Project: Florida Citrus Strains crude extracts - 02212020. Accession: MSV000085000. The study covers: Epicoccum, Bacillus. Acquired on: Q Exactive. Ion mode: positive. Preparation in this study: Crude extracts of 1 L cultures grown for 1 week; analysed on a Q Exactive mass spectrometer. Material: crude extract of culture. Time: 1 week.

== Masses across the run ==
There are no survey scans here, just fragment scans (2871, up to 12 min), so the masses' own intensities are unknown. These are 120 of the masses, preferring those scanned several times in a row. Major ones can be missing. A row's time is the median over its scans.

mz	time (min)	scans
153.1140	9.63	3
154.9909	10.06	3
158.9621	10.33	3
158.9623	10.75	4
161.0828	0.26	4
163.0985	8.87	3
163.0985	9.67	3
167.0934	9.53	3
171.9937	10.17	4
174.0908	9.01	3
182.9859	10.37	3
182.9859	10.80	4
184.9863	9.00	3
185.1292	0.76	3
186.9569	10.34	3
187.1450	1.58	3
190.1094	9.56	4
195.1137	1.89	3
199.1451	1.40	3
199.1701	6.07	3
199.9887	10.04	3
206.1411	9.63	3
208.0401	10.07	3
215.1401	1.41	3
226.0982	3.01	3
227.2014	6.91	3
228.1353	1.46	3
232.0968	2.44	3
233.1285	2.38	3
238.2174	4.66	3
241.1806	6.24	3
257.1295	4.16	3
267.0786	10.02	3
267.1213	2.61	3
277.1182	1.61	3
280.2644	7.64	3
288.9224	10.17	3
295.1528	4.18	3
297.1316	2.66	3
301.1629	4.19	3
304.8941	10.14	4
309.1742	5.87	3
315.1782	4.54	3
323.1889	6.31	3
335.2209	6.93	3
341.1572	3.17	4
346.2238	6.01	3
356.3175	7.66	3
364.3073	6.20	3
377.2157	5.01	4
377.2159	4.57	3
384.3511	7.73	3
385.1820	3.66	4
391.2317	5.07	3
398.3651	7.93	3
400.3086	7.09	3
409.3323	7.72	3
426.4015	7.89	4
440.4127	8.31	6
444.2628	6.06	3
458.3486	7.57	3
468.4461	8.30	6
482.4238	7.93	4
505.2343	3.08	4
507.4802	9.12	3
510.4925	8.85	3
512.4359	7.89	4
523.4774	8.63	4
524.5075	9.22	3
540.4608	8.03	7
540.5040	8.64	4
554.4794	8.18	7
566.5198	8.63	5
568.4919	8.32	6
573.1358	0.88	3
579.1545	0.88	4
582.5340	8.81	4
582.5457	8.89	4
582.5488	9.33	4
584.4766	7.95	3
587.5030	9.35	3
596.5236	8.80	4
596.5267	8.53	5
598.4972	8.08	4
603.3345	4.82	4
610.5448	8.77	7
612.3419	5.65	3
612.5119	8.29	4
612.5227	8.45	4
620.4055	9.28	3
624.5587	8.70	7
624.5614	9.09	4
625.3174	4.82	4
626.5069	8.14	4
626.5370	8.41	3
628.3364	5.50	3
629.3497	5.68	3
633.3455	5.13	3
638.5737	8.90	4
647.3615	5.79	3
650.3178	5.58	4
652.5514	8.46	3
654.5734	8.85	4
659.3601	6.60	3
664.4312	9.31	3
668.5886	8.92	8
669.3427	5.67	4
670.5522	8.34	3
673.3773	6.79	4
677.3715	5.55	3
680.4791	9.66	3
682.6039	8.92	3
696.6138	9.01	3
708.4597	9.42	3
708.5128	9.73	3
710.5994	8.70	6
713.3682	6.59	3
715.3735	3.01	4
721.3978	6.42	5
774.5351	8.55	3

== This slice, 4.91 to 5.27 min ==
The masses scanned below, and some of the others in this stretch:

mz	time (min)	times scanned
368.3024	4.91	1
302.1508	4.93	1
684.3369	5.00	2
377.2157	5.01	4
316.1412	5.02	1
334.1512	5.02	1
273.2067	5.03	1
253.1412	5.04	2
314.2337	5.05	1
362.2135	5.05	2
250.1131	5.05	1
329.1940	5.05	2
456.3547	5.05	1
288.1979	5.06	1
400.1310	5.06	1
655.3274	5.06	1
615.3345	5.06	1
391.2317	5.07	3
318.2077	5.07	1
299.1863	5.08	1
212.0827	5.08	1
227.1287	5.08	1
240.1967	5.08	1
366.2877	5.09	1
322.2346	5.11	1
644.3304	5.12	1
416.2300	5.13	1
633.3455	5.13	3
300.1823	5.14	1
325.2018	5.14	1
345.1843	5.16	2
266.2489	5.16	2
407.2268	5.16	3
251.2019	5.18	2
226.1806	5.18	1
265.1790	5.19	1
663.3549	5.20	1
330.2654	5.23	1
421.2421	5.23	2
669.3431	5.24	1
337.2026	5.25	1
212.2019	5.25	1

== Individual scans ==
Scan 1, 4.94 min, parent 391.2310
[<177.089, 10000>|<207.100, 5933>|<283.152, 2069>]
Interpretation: Putatively Hexa(methoxymethyl)melamine (C15H30N6O6, [M+H]+): COCN(COC)c1nc(N(COC)COC)nc(N(COC)COC)n1. Class: Organic nitrogen compounds / Organonitrogen compounds.
Assigned peaks:
  m/z 177.089 C7H9N6+

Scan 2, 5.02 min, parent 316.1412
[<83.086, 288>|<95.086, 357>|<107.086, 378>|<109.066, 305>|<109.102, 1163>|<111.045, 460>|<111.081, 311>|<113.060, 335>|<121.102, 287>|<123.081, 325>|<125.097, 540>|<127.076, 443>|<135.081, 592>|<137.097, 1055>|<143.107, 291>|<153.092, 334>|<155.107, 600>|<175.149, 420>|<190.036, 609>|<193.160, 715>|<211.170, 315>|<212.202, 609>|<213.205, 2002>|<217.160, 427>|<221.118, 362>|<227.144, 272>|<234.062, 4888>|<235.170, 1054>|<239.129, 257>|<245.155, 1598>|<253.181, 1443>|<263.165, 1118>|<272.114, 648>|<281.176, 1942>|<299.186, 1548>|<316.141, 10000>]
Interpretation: By mass alone: 155.107 C9H15O2+, 143.107 C8H15O2+, 137.097 C9H13O+, 135.081 C9H11O+, 127.076 C7H11O2+, 125.097 C8H13O+, 123.081 C8H11O+, 121.102 C9H13+, 113.060 C6H9O2+, 111.081 C7H11O+, 111.045 C6H7O2+, 109.102 C8H13+, 109.066 C7H9O+, 107.086 C8H11+, 95.086 C7H11+, 83.086 C6H11+. Formula: undetermined. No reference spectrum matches.

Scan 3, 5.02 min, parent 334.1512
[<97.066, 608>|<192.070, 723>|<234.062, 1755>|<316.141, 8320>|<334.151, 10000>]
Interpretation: Ion formula probably C14H24NO8+. Confidence 0.59.
Candidates for C14H23NO8 [M+H]+, with the chance of each:
  0.13 OCC1=CC(NC2C=C(CO)C(O)C(O)C2O)C(O)C(O)C1O
  0.87 something else
Assigned peaks:
  m/z 334.151 precursor
  m/z 316.141 C14H22NO7+ (H2O lost)
  m/z 234.062 C8H12NO7+
  m/z 97.066 C6H9O+

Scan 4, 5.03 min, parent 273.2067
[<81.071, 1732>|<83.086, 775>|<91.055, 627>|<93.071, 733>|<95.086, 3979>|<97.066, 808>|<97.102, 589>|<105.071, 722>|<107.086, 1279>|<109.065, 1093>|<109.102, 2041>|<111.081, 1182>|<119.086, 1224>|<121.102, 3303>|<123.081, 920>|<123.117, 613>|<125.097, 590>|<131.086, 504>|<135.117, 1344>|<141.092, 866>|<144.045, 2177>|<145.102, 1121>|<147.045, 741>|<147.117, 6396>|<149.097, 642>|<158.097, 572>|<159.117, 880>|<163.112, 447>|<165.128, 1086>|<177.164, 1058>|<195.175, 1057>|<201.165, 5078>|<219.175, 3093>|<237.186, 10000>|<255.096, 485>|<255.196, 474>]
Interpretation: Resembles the [M+H]+ spectrum of 8-hydroxy-8-(3-octyloxiran-2-yl)octanoic acid (CCCCCCCCC1OC1C(O)CCCCCCC(=O)O, m/z 315.2530); the precursor differs by -C3H6. Formula C15H28O4, [M+H]+. The scaffold is a hypothesis.
Assigned peaks:
  m/z 237.186 C15H25O2+ (2 H2O lost)
  m/z 219.175 C15H23O+ (3 H2O lost)
  m/z 201.165 C15H21+
  m/z 177.164 C13H21+
  m/z 159.117 C12H15+
  m/z 149.097 C10H13O+
  m/z 147.117 C11H15+
  m/z 145.102 C11H13+
  m/z 135.117 C10H15+
  m/z 131.086 C10H11+
  m/z 125.097 C8H13O+
  m/z 123.117 C9H15+
  m/z 123.081 C8H11O+
  m/z 121.102 C9H13+
  m/z 119.086 C9H11+
  m/z 111.081 C7H11O+
  m/z 109.102 C8H13+
  m/z 107.086 C8H11+
  m/z 105.071 C8H9+
  m/z 97.102 C7H13+
  m/z 97.066 C6H9O+
  m/z 95.086 C7H11+
  m/z 93.071 C7H9+
  m/z 91.055 C7H7+
  m/z 83.086 C6H11+
  m/z 81.071 C6H9+

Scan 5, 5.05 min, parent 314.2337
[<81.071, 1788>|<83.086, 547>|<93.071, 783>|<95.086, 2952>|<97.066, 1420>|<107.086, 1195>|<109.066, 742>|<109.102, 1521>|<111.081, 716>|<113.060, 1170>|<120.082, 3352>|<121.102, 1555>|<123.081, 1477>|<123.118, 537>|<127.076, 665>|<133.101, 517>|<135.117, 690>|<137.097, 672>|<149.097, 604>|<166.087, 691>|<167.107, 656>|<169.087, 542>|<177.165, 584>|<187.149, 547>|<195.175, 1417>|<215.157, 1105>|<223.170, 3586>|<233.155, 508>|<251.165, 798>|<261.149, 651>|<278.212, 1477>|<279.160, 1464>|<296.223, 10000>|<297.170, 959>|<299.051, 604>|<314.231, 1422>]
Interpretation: Ion formula C17H32NO4+; adduct and structure open. Confidence 0.95.
Assigned peaks:
  m/z 314.231 precursor
  m/z 296.223 C17H30NO3+ (H2O lost)
  m/z 278.212 C17H28NO2+ (2 H2O lost)
  m/z 251.165 C15H23O3+
  m/z 233.155 C15H21O2+
  m/z 223.170 C14H23O2+ (C3H9NO2 lost)
  m/z 195.175 C13H23O+
  m/z 187.149 C14H19+
  m/z 177.165 C13H21+
  m/z 169.087 C9H13O3+
  m/z 167.107 C10H15O2+
  m/z 166.087 C9H12NO2+
  m/z 149.097 C10H13O+
  m/z 137.097 C9H13O+
  m/z 135.117 C10H15+
  m/z 133.101 C10H13+
  m/z 127.076 C7H11O2+
  m/z 123.118 C9H15+
  m/z 123.081 C8H11O+
  m/z 121.102 C9H13+
  m/z 120.082 C8H10N+
  m/z 113.060 C6H9O2+
  m/z 111.081 C7H11O+
  m/z 109.102 C8H13+
  m/z 109.066 C7H9O+
  m/z 107.086 C8H11+
  m/z 97.066 C6H9O+
  m/z 95.086 C7H11+
  m/z 93.071 C7H9+
  m/z 83.086 C6H11+
  m/z 81.071 C6H9+

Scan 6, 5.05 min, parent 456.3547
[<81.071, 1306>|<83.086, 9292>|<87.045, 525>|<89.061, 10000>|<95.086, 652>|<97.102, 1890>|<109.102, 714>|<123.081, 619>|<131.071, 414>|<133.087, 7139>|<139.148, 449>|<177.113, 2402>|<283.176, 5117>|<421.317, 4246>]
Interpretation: Ion C22H50NO8+, likely [M+NH4]+ of C22H46O8; structure open. Confidence 0.95.
Candidates for C22H46O8 [M+NH4]+, with the chance of each:
  0.20 CCCCCCCCC(O)COCCOCCOCCOCCOCCOCCO
  0.04 OCCCCCCCCCCOCCOCCOCCOCCOCCOCCO (in silico)
  0.76 something else
Assigned peaks:
  m/z 421.317 C22H45O7+ (H2O + NH3 lost)
  m/z 283.176 C12H27O7+
  m/z 177.113 C8H17O4+
  m/z 139.148 C10H19+
  m/z 133.087 C6H13O3+
  m/z 131.071 C6H11O3+
  m/z 123.081 C8H11O+
  m/z 109.102 C8H13+
  m/z 97.102 C7H13+
  m/z 95.086 C7H11+
  m/z 89.061 C4H9O2+
  m/z 87.045 C4H7O2+
  m/z 83.086 C6H11+
  m/z 81.071 C6H9+

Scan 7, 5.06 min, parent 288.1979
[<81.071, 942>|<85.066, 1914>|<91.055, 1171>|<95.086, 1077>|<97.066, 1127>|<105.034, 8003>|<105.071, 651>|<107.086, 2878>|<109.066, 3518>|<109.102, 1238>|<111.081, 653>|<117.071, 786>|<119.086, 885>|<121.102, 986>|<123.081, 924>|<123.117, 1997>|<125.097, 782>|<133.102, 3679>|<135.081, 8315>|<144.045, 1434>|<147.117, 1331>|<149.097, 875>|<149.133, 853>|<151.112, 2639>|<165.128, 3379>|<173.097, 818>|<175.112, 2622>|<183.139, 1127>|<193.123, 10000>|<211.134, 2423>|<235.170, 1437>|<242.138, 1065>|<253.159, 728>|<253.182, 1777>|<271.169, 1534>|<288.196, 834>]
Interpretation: By mass alone: 165.128 C11H17O+, 151.112 C10H15O+, 149.133 C11H17+, 149.097 C10H13O+, 147.117 C11H15+, 135.081 C9H11O+, 133.102 C10H13+, 125.097 C8H13O+, 123.117 C9H15+, 123.081 C8H11O+, 121.102 C9H13+, 119.086 C9H11+, 117.071 C9H9+, 111.081 C7H11O+, 109.102 C8H13+, 109.066 C7H9O+, 107.086 C8H11+, 105.071 C8H9+, 97.066 C6H9O+, 95.086 C7H11+, 91.055 C7H7+, 85.066 C5H9O+, 81.071 C6H9+. Ranked ion formulas (unconfirmed): C18H26NO2+, score 0.27. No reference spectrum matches.

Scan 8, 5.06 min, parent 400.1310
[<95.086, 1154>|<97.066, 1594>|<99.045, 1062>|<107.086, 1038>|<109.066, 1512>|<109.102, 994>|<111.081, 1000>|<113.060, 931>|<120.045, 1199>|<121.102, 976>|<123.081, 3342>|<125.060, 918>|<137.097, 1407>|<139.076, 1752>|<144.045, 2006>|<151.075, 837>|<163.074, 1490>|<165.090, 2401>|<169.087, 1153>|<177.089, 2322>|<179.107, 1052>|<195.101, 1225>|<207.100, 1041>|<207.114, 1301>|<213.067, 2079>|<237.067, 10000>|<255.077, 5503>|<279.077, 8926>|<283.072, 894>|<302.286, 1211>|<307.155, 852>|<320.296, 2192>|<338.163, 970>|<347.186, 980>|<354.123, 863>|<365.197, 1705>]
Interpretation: Ranked ion formulas (unconfirmed): C23H18N3O4+, score 0.90. If right, neutral C23H17N3O4, [M+H]+. If C23H18N3O4+: fragments: 283.072 C15H11N2O4+, 279.077 C16H11N2O3+, 255.077 C14H11N2O3+, 237.067 C14H9N2O2+, 213.067 C12H9N2O2+, 144.045 C9H6NO+, 125.060 C7H9O2+, 120.045 C7H6NO+, 113.060 C6H9O2+, 109.066 C7H9O+, 99.045 C5H7O2+, 97.066 C6H9O+. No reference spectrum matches.

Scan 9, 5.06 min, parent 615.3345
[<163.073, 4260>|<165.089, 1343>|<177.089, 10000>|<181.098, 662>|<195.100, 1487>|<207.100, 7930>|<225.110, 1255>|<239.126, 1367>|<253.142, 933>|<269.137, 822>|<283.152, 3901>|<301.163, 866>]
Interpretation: Formula: undetermined. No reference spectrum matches.

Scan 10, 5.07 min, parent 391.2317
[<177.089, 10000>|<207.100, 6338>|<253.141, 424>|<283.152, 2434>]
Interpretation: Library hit: Hexa(methoxymethyl)melamine; C15H30N6O6; [M+H]+; COCN(COC)c1nc(N(COC)COC)nc(N(COC)COC)n1. (Organic nitrogen compounds > Organonitrogen compounds).
Assigned peaks:
  m/z 253.141 C9H21N2O6+
  m/z 177.089 C7H9N6+

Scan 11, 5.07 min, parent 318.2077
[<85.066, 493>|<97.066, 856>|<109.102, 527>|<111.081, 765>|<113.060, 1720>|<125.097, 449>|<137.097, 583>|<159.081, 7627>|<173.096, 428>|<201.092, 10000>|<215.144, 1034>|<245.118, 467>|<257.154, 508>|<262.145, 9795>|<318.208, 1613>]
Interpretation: Ion formula C19H28NO3+; adduct and structure open. Confidence 0.98.
Assigned peaks:
  m/z 318.208 precursor
  m/z 262.145 C15H20NO3+ (C4H8 lost)
  m/z 257.154 C17H21O2+ (C2H7NO lost)
  m/z 245.118 C15H17O3+ (C4H11N lost)
  m/z 215.144 C15H19O+
  m/z 201.092 C13H13O2+
  m/z 173.096 C12H13O+
  m/z 159.081 C11H11O+
  m/z 137.097 C9H13O+
  m/z 125.097 C8H13O+
  m/z 113.060 C6H9O2+
  m/z 111.081 C7H11O+
  m/z 109.102 C8H13+
  m/z 97.066 C6H9O+
  m/z 85.066 C5H9O+

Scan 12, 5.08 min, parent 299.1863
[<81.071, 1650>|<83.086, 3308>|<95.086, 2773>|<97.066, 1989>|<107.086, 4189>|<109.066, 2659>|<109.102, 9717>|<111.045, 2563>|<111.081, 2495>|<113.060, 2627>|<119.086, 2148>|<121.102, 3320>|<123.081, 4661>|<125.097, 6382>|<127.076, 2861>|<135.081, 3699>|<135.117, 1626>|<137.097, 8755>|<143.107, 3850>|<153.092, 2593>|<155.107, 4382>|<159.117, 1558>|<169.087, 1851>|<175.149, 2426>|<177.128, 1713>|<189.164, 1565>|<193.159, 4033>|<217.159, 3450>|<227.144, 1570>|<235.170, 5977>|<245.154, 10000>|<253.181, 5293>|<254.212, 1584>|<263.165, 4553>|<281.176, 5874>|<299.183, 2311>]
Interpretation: Ion formula C16H27O5+; adduct and structure open. Confidence 0.99.
Assigned peaks:
  m/z 299.183 precursor
  m/z 281.176 C16H25O4+ (H2O lost)
  m/z 263.165 C16H23O3+ (2 H2O lost)
  m/z 253.181 C15H25O3+ (CH2O2 lost)
  m/z 245.154 C16H21O2+ (3 H2O lost)
  m/z 235.170 C15H23O2+ (CH2O2 + H2O lost)
  m/z 227.144 C16H19O+
  m/z 217.159 C15H21O+
  m/z 193.159 C13H21O+
  m/z 189.164 C14H21+
  m/z 177.128 C12H17O+
  m/z 175.149 C13H19+
  m/z 169.087 C9H13O3+
  m/z 159.117 C12H15+
  m/z 155.107 C9H15O2+
  m/z 153.092 C9H13O2+
  m/z 143.107 C8H15O2+
  m/z 137.097 C9H13O+
  m/z 135.117 C10H15+
  m/z 135.081 C9H11O+
  m/z 127.076 C7H11O2+
  m/z 125.097 C8H13O+
  m/z 123.081 C8H11O+
  m/z 121.102 C9H13+
  m/z 119.086 C9H11+
  m/z 113.060 C6H9O2+
  m/z 111.081 C7H11O+
  m/z 111.045 C6H7O2+
  m/z 109.102 C8H13+
  m/z 109.066 C7H9O+
  m/z 107.086 C8H11+
  m/z 97.066 C6H9O+
  m/z 95.086 C7H11+
  m/z 83.086 C6H11+
  m/z 81.071 C6H9+

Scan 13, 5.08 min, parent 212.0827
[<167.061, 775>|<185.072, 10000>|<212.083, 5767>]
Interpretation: Ion C12H10N3O+, likely [M+H]+ of C12H9N3O; structure open. Confidence 0.98.
Candidates for C12H9N3O [M+H]+, with the chance of each:
  0.25 9H-Pyrido[3,4-b]indole-1-carboxamide, NC(=O)c1nccc2c1[nH]c1ccccc12
  0.12 9H-pyrido[3,4-b]indole-3-carboxamide, NC(=O)c1cc2c(cn1)[nH]c1ccccc12
  0.63 something else
Assigned peaks:
  m/z 212.083 precursor
  m/z 185.072 C11H9N2O+ (HCN lost)
  m/z 167.061 C11H7N2+ (CH3NO lost)

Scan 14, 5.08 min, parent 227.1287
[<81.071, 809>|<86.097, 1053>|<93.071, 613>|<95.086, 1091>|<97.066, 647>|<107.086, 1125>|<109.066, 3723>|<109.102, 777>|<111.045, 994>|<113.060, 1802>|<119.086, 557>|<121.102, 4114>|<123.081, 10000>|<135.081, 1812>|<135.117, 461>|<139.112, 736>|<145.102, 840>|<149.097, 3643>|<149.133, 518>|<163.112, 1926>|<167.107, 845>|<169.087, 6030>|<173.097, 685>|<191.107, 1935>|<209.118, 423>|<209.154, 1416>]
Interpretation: Level 4: C12H19O4+.
Assigned peaks:
  m/z 209.118 C12H17O3+ (H2O lost)
  m/z 191.107 C12H15O2+ (2 H2O lost)
  m/z 173.097 C12H13O+ (3 H2O lost)
  m/z 169.087 C9H13O3+ (C3H6O lost)
  m/z 167.107 C10H15O2+ (C2H4O2 lost)
  m/z 163.112 C11H15O+ (CH2O2 + H2O lost)
  m/z 149.133 C11H17+ (CH2O4 lost)
  m/z 149.097 C10H13O+ (C2H6O3 lost)
  m/z 145.102 C11H13+
  m/z 139.112 C9H15O+ (C3H4O3 lost)
  m/z 135.117 C10H15+ (C2H4O4 lost)
  m/z 135.081 C9H11O+ (C3H8O3 lost)
  m/z 123.081 C8H11O+
  m/z 121.102 C9H13+
  m/z 119.086 C9H11+
  m/z 113.060 C6H9O2+
  m/z 111.045 C6H7O2+
  m/z 109.102 C8H13+
  m/z 109.066 C7H9O+
  m/z 107.086 C8H11+
  m/z 97.066 C6H9O+
  m/z 95.086 C7H11+
  m/z 93.071 C7H9+
  m/z 81.071 C6H9+

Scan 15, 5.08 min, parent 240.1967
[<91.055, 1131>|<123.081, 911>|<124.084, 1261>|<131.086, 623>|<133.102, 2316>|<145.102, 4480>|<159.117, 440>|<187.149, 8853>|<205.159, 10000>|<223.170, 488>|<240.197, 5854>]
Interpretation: Ion formula C14H26NO2+; adduct and structure open. Confidence 1.00.
Candidates for C14H22O2 [M+NH4]+, with the chance of each:
  0.18 Rishitin, C=C(C)C1CCC2=C(C1)C(C)C(O)C(O)C2
  0.82 something else
Assigned peaks:
  m/z 240.197 precursor
  m/z 223.170 C14H23O2+ (NH3 lost)
  m/z 205.159 C14H21O+ (H2O + NH3 lost)
  m/z 187.149 C14H19+ (2 H2O + NH3 lost)
  m/z 159.117 C12H15+
  m/z 145.102 C11H13+
  m/z 131.086 C10H11+
  m/z 123.081 C8H11O+
  m/z 91.055 C7H7+

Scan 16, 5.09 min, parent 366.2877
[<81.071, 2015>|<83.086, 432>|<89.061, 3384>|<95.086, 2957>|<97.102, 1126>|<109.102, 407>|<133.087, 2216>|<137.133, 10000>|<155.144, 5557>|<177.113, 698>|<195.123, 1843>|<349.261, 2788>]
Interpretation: Ion C18H40NO6+, likely [M+NH4]+ of C18H36O6; structure open. Confidence 0.99.
Assigned peaks:
  m/z 349.261 C18H37O6+ (NH3 lost)
  m/z 195.123 C8H19O5+
  m/z 177.113 C8H17O4+
  m/z 155.144 C10H19O+
  m/z 137.133 C10H17+
  m/z 133.087 C6H13O3+
  m/z 109.102 C8H13+
  m/z 97.102 C7H13+
  m/z 95.086 C7H11+
  m/z 89.061 C4H9O2+
  m/z 83.086 C6H11+
  m/z 81.071 C6H9+

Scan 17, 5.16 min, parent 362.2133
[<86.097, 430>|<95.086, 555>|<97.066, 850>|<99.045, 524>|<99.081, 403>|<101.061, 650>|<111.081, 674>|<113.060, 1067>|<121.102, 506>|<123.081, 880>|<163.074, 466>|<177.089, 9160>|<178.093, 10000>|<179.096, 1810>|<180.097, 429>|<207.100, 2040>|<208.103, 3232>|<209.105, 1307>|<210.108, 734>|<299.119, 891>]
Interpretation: By mass alone: 123.081 C8H11O+, 121.102 C9H13+, 113.060 C6H9O2+, 111.081 C7H11O+, 101.061 C5H9O2+, 99.045 C5H7O2+, 97.066 C6H9O+, 95.086 C7H11+. Formula: undetermined. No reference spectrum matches.

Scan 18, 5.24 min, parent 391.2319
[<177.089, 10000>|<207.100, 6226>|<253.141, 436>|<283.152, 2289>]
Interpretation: Level 2: Hexa(methoxymethyl)melamine | C15H30N6O6 | [M+H]+ | COCN(COC)c1nc(N(COC)COC)nc(N(COC)COC)n1 Stereochemistry is not determined. Compound class: Organic nitrogen compounds / Organonitrogen compounds.
Assigned peaks:
  m/z 253.141 C9H21N2O6+
  m/z 207.100 C8H11N6O+
  m/z 177.089 C7H9N6+

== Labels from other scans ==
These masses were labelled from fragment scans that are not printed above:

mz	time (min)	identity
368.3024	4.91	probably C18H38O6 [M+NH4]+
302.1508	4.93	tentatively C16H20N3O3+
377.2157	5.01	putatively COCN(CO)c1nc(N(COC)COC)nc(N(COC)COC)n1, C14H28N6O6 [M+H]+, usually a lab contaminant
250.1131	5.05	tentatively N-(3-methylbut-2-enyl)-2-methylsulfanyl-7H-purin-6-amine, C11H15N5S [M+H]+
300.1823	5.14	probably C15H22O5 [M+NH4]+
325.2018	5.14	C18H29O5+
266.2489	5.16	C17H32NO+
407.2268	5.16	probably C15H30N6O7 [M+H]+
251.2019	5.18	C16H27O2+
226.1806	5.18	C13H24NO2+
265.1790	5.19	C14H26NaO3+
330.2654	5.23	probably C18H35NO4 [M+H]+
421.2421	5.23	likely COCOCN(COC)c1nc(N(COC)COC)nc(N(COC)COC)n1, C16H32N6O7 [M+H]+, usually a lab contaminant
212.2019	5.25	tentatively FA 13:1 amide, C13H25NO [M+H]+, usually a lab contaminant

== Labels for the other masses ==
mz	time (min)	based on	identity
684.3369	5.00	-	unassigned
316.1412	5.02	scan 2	unassigned
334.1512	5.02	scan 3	tentatively C14H24NO8+
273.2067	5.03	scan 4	probably C15H28O4 [M+H]+
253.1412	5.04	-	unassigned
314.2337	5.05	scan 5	C17H32NO4+
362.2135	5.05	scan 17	unassigned
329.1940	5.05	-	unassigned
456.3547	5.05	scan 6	probably C22H46O8 [M+NH4]+
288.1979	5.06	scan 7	unassigned
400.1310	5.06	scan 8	unassigned
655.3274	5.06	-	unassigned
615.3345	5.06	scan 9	unassigned
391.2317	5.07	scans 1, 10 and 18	putatively Hexa(methoxymethyl)melamine, C15H30N6O6 [M+H]+, usually a lab contaminant
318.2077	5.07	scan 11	C19H28NO3+
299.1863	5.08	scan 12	C16H27O5+
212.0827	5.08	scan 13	probably C12H9N3O [M+H]+
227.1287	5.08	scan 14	C12H19O4+
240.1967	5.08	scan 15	C14H26NO2+
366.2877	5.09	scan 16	probably C18H36O6 [M+NH4]+
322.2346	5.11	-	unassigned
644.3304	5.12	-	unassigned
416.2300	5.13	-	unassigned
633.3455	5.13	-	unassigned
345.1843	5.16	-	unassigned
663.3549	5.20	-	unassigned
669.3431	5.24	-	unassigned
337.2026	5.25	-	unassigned